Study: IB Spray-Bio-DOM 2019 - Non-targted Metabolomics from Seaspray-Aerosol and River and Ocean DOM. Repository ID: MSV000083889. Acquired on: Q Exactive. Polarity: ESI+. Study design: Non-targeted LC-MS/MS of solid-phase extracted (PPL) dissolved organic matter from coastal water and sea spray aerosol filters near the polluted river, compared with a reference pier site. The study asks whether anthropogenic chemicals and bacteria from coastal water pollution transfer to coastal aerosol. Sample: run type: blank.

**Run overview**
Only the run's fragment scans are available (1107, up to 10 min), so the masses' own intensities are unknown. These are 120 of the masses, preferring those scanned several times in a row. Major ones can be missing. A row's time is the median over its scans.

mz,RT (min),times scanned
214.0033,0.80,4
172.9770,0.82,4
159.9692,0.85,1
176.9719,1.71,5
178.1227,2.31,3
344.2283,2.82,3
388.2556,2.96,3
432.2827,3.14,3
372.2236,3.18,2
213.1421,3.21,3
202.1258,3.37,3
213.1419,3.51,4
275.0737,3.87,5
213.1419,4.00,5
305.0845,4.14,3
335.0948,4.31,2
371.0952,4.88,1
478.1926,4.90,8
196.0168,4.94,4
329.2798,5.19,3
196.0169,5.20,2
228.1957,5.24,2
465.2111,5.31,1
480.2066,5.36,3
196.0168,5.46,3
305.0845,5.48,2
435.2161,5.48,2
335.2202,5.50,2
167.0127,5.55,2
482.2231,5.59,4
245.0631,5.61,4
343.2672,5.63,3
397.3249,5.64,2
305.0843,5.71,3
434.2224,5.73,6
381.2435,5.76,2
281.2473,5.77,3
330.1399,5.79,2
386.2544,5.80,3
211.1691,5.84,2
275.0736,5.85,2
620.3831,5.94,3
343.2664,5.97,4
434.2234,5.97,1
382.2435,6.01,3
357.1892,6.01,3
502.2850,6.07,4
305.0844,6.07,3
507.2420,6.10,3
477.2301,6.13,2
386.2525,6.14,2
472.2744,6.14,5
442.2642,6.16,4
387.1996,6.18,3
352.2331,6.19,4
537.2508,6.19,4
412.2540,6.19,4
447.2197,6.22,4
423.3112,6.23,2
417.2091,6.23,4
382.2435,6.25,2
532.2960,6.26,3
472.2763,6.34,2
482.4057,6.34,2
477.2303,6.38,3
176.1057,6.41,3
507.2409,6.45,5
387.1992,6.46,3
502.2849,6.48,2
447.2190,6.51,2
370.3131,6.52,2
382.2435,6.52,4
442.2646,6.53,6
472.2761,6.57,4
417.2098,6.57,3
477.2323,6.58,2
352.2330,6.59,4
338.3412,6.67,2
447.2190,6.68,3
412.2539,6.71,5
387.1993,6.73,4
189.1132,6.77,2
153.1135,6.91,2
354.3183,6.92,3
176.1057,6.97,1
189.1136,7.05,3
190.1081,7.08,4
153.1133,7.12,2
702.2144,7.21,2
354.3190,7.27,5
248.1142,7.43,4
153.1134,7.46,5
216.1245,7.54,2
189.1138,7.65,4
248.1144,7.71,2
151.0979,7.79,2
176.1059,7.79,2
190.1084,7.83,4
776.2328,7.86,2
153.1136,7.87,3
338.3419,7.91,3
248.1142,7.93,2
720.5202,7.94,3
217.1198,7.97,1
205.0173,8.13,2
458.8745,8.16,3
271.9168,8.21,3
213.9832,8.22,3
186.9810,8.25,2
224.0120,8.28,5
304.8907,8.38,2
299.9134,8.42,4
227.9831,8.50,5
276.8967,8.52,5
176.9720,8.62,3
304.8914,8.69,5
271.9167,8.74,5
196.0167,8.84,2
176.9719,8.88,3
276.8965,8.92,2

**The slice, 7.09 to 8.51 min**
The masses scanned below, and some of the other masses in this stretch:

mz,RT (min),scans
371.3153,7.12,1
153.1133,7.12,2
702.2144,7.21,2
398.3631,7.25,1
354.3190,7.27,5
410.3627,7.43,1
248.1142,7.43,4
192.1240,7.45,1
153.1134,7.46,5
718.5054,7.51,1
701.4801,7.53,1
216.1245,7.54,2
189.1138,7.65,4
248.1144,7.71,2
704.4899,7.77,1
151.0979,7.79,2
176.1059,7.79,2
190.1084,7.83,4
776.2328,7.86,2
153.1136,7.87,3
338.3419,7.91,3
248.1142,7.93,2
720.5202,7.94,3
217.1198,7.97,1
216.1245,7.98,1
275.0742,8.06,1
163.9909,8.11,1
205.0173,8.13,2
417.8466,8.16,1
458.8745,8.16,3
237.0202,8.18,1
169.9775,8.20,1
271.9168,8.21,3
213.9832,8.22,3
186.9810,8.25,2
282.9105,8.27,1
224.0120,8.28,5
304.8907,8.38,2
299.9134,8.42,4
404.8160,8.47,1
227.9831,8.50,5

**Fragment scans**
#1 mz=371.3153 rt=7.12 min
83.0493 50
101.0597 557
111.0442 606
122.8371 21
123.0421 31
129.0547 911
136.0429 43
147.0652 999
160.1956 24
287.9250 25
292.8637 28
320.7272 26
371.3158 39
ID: Likely Di(2-ethylhexyl) adipate, CCCCC(CC)COC(=O)CCCCC(=O)OCC(CC)CCCC (C22H42O4, [M+H]+). (p = 0.71). Class: Fatty Acyls.
Structure candidates for C22H42O4 [M+H]+, most likely first:
0.71 Di(2-ethylhexyl) adipate, CCCCC(CC)COC(=O)CCCCC(=O)OCC(CC)CCCC
0.05 bis(2,2,4-trimethylpentyl) hexanedioate, CC(C)CC(C)(C)COC(=O)CCCCC(=O)OCC(C)(C)CC(C)C
0.04 Dioctyl adipate, CCCCCCCCOC(=O)CCCCC(=O)OCCCCCCCC
0.20 something else
Peak assignments:
83.0493 C5H7O+
101.0597 C5H9O2+
111.0442 C6H7O2+
129.0547 C6H9O3+
147.0652 C6H11O4+
371.3158 precursor

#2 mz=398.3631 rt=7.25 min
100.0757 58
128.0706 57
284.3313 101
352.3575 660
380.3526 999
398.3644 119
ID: C24H48NO3+; most likely C24H47NO3 as [M+H]+. No structure assigned. (p = 0.99). Class: Fatty Acyls.
Structure candidates for C24H47NO3 [M+H]+, most likely first:
0.23 CCCCCCCCCCCCCCCCCCN(C)C(=O)CCCC(=O)O (in silico)
0.77 something else
Peak assignments:
100.0757 C5H10NO+
128.0706 C6H10NO2+
284.3313 C19H42N+
352.3575 C23H46NO+ (CH2O2 lost)
380.3526 C24H46NO2+ (H2O lost)
398.3644 precursor

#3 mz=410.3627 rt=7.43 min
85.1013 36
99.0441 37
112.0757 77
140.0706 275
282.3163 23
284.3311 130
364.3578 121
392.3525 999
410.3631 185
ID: C25H48NO3+; most likely C25H47NO3 as [M+H]+. No structure assigned. (p = 0.99). Class: Fatty Acyls.
Peak assignments:
112.0757 C6H10NO+
140.0706 C7H10NO2+
284.3311 C19H42N+
364.3578 C24H46NO+ (CH2O2 lost)
392.3525 C25H46NO2+ (H2O lost)
410.3631 precursor

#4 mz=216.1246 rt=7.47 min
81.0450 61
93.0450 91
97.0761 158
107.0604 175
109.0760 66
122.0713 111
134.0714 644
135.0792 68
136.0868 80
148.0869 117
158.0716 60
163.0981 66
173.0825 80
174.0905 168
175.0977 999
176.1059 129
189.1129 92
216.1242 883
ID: Composition C11H14N5+; not identified further. (p = 1.00).
Peak assignments:
81.0450 C4H5N2+
93.0450 C5H5N2+
97.0761 C5H9N2+
107.0604 C6H7N2+
109.0760 C6H9N2+
122.0713 C6H8N3+ (C5H6N2 lost)
134.0714 C7H8N3+ (C4H6N2 lost)
136.0868 C7H10N3+ (C4H4N2 lost)
148.0869 C8H10N3+ (C3H4N2 lost)
158.0716 C9H8N3+ (C2H6N2 lost)
163.0981 C8H11N4+ (C3H3N lost)
173.0825 C9H9N4+ (C2H5N lost)
174.0905 C9H10N4+•
175.0977 C9H11N4+ (C2H3N lost)
176.1059 C9H12N4+•
189.1129 C10H13N4+ (HCN lost)
216.1242 precursor

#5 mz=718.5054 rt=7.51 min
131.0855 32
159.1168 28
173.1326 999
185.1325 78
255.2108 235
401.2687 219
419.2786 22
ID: C45H68NO6+; most likely C45H64O6 as [M+NH4]+. No structure assigned. (p = 0.99). Class: Prenol lipids.
Structure candidates for C45H64O6 [M+NH4]+, most likely first:
0.47 CC(C)c1ccc2c(c1)CCC1C(C)(C(=O)OCC(CO)(CO)COC(=O)C3(C)CCCC4(C)c5ccc(C(C)C)cc5CCC34)CCCC21C
0.10 CC(C)c1ccc2c(c1)CCC1CC(C)(C(=O)OCC(CO)(CO)COC(=O)C3(C)CCC4(C)c5ccc(C(C)C)cc5CCC4C3)CCC21C
0.06 CC(C)c1ccc2c(c1)CCC1C(C)C(C(=O)OCC(CO)(CO)COC(=O)C3(C)CCCC4(C)c5ccc(C(C)C)cc5CCC34)CCC21C
0.37 something else
Peak assignments:
173.1326 C13H17+
185.1325 C14H17+
255.2108 C19H27+
401.2687 C25H37O4+

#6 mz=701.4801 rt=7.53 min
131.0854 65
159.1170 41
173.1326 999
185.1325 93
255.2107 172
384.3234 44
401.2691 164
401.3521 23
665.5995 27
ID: Elutes with scan 5, and together they fit one molecule, C45H64O6, as [M+NH4]+ there and [M+H]+ here. So this ion is probably C45H65O6+.
Structure candidates for C45H64O6 [M+H]+, most likely first:
0.49 CC(C)c1ccc2c(c1)CCC1C(C)(C(=O)OCC(CO)(CO)COC(=O)C3(C)CCCC4(C)c5ccc(C(C)C)cc5CCC34)CCCC21C
0.08 CC(C)c1ccc2c(c1)CCC1CC(C)(C(=O)OCC(CO)(CO)COC(=O)C3(C)CCC4(C)c5ccc(C(C)C)cc5CCC4C3)CCC21C
0.04 CC(C)c1ccc2c(c1)CCC1C(C)C(C(=O)OCC(CO)(CO)COC(=O)C3(C)CCCC4(C)c5ccc(C(C)C)cc5CCC34)CCC21C
0.39 something else
Peak assignments:
131.0854 C10H11+
159.1170 C12H15+
173.1326 C13H17+
185.1325 C14H17+
255.2107 C19H27+
401.2691 C25H37O4+

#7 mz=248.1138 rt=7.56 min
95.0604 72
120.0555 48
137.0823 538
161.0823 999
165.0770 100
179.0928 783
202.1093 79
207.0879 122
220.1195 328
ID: Tentative composition C11H14N5O2+. (p = 0.61).
Peak assignments:
95.0604 C5H7N2+
120.0555 C6H6N3+
137.0823 C6H9N4+
161.0823 C8H9N4+ (C3H5NO2 lost)
165.0770 C7H9N4O+ (C4H5NO lost)
179.0928 C8H11N4O+ (C3H3NO lost)
202.1093 C10H12N5+ (CH2O2 lost)
207.0879 C9H11N4O2+ (C2H3N lost)
220.1195 C10H14N5O+ (CO lost)

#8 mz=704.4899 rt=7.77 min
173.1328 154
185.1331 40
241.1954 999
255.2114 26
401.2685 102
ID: Ranked ion formulas (unconfirmed): C44H66NO6+, score 0.31. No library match.

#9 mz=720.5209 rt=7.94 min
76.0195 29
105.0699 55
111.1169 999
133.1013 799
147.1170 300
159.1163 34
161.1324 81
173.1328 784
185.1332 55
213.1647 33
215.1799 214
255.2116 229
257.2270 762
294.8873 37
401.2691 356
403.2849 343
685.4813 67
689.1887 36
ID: C45H70NO6+; most likely C45H66O6 as [M+NH4]+. No structure assigned. (p = 0.98). Class: Prenol lipids.
Structure candidates for C45H66O6 [M+NH4]+, most likely first:
0.10 CC(C)C1=CCC2C(=C1)CCC1C(C)(C(=O)OCC(CO)(CO)COC(=O)C3(C)CCCC4(C)c5ccc(C(C)C)cc5CCC34)CCCC21C (in silico)
0.90 something else
Peak assignments:
105.0699 C8H9+
111.1169 C8H15+
133.1013 C10H13+
147.1170 C11H15+
161.1324 C12H17+
173.1328 C13H17+
185.1332 C14H17+
215.1799 C16H23+
255.2116 C19H27+
257.2270 C19H29+
401.2691 C25H37O4+
403.2849 C25H39O4+
685.4813 C45H65O5+ (H2O + NH3 lost)

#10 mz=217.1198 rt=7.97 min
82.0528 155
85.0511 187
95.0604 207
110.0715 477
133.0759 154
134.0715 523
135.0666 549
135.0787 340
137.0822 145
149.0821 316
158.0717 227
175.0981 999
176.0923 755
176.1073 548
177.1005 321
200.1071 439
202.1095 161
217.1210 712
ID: Tentative composition C10H13N6+. (p = 0.74).
Peak assignments:
95.0604 C5H7N2+
110.0715 C5H8N3+
133.0759 C8H9N2+ (C2H4N4 lost)
134.0715 C7H8N3+ (C3H5N3 lost)
135.0666 C6H7N4+ (C4H6N2 lost)
135.0787 C7H9N3+•
137.0822 C6H9N4+ (C4H4N2 lost)
149.0821 C7H9N4+ (C3H4N2 lost)
158.0717 C9H8N3+ (CH5N3 lost)
175.0981 C9H11N4+ (CH2N2 lost)
176.0923 C8H10N5+ (C2H3N lost)
217.1210 precursor

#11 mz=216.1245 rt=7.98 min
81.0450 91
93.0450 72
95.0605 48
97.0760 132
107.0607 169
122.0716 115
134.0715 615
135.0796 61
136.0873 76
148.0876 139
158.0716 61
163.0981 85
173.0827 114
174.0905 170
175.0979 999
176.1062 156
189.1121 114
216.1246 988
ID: Composition C11H14N5+; not identified further. (p = 1.00).
Peak assignments:
81.0450 C4H5N2+
93.0450 C5H5N2+
95.0605 C5H7N2+
97.0760 C5H9N2+
107.0607 C6H7N2+
122.0716 C6H8N3+ (C5H6N2 lost)
134.0715 C7H8N3+ (C4H6N2 lost)
136.0873 C7H10N3+ (C4H4N2 lost)
148.0876 C8H10N3+ (C3H4N2 lost)
158.0716 C9H8N3+ (C2H6N2 lost)
163.0981 C8H11N4+ (C3H3N lost)
173.0827 C9H9N4+ (C2H5N lost)
174.0905 C9H10N4+•
175.0979 C9H11N4+ (C2H3N lost)
176.1062 C9H12N4+•
216.1246 precursor

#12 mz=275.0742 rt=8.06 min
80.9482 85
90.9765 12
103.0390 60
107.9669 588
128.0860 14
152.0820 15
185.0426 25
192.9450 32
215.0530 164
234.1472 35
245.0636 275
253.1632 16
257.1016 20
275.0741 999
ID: Neutral losses: CH2O to 245.0636, C2H4O2 to 215.0530. Ranked ion formulas (unconfirmed): C15H15O3S+, score 0.82. If C15H15O3S+: peaks explained: 245.0636 C14H13O2S+, 215.0530 C13H11OS+, 185.0426 C12H9S+, 103.0390 C4H7O3+. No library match.

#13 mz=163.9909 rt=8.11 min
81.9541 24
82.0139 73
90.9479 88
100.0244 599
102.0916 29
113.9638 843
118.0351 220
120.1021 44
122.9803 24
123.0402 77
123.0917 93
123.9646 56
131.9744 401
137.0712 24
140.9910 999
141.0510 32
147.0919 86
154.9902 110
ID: Likely iron adduct ion: FeC5H6N3+. (p = 0.76)

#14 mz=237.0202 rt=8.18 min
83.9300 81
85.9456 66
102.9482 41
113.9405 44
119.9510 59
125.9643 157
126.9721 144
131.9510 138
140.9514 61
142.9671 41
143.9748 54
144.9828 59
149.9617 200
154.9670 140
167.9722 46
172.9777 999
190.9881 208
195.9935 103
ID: Reads as inorganic or metal-containing ion. (p = 0.80)

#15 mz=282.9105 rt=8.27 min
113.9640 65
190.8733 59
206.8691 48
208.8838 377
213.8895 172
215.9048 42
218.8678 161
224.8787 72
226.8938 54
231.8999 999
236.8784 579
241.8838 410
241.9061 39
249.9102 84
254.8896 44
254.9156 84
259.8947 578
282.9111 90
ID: Reads as inorganic or metal-containing ion. (p = 0.80)

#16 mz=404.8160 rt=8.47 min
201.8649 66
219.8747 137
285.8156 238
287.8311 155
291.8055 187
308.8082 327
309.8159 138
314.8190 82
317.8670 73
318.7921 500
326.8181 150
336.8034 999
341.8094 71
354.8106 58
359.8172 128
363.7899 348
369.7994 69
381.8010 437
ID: Reads as inorganic or metal-containing ion. (p = 0.80)

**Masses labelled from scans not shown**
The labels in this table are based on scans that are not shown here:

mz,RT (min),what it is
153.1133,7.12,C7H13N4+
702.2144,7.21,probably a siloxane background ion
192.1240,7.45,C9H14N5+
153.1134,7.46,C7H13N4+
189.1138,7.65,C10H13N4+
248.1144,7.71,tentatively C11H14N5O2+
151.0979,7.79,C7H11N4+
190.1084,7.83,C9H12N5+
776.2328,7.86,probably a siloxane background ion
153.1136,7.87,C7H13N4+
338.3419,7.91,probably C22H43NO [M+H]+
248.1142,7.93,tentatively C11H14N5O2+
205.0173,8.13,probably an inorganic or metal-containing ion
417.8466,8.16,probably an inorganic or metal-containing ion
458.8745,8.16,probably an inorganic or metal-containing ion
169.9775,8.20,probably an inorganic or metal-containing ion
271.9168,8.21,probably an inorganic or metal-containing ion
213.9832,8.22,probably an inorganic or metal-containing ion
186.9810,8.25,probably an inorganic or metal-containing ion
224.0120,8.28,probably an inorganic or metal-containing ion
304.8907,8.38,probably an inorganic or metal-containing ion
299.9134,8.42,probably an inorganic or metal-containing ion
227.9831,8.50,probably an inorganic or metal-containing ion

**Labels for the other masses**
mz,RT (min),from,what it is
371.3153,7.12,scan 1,"likely Di(2-ethylhexyl) adipate, C22H42O4 [M+H]+, usually a lab contaminant"
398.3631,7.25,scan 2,probably C24H47NO3 [M+H]+
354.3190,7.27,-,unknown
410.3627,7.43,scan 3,probably C25H47NO3 [M+H]+
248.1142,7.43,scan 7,tentatively C11H14N5O2+
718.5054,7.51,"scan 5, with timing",probably [M+NH4]+ of the molecule that gives 701.4801 (C45H64O6)
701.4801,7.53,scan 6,probably C45H64O6 [M+H]+
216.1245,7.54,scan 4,C11H14N5+
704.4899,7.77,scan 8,unknown
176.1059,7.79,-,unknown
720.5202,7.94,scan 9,probably C45H66O6 [M+NH4]+
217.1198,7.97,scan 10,tentatively C10H13N6+
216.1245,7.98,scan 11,C11H14N5+
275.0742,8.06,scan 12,unknown
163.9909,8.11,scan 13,probably an iron adduct ion
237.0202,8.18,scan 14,probably an inorganic or metal-containing ion
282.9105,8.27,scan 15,probably an inorganic or metal-containing ion
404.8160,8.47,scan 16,probably an inorganic or metal-containing ion

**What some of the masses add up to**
- At 7.53 min, 2 masses probably come from one molecule, C45H64O6: 701.4801 [M+H]+ and 718.5054 [M+NH4]+.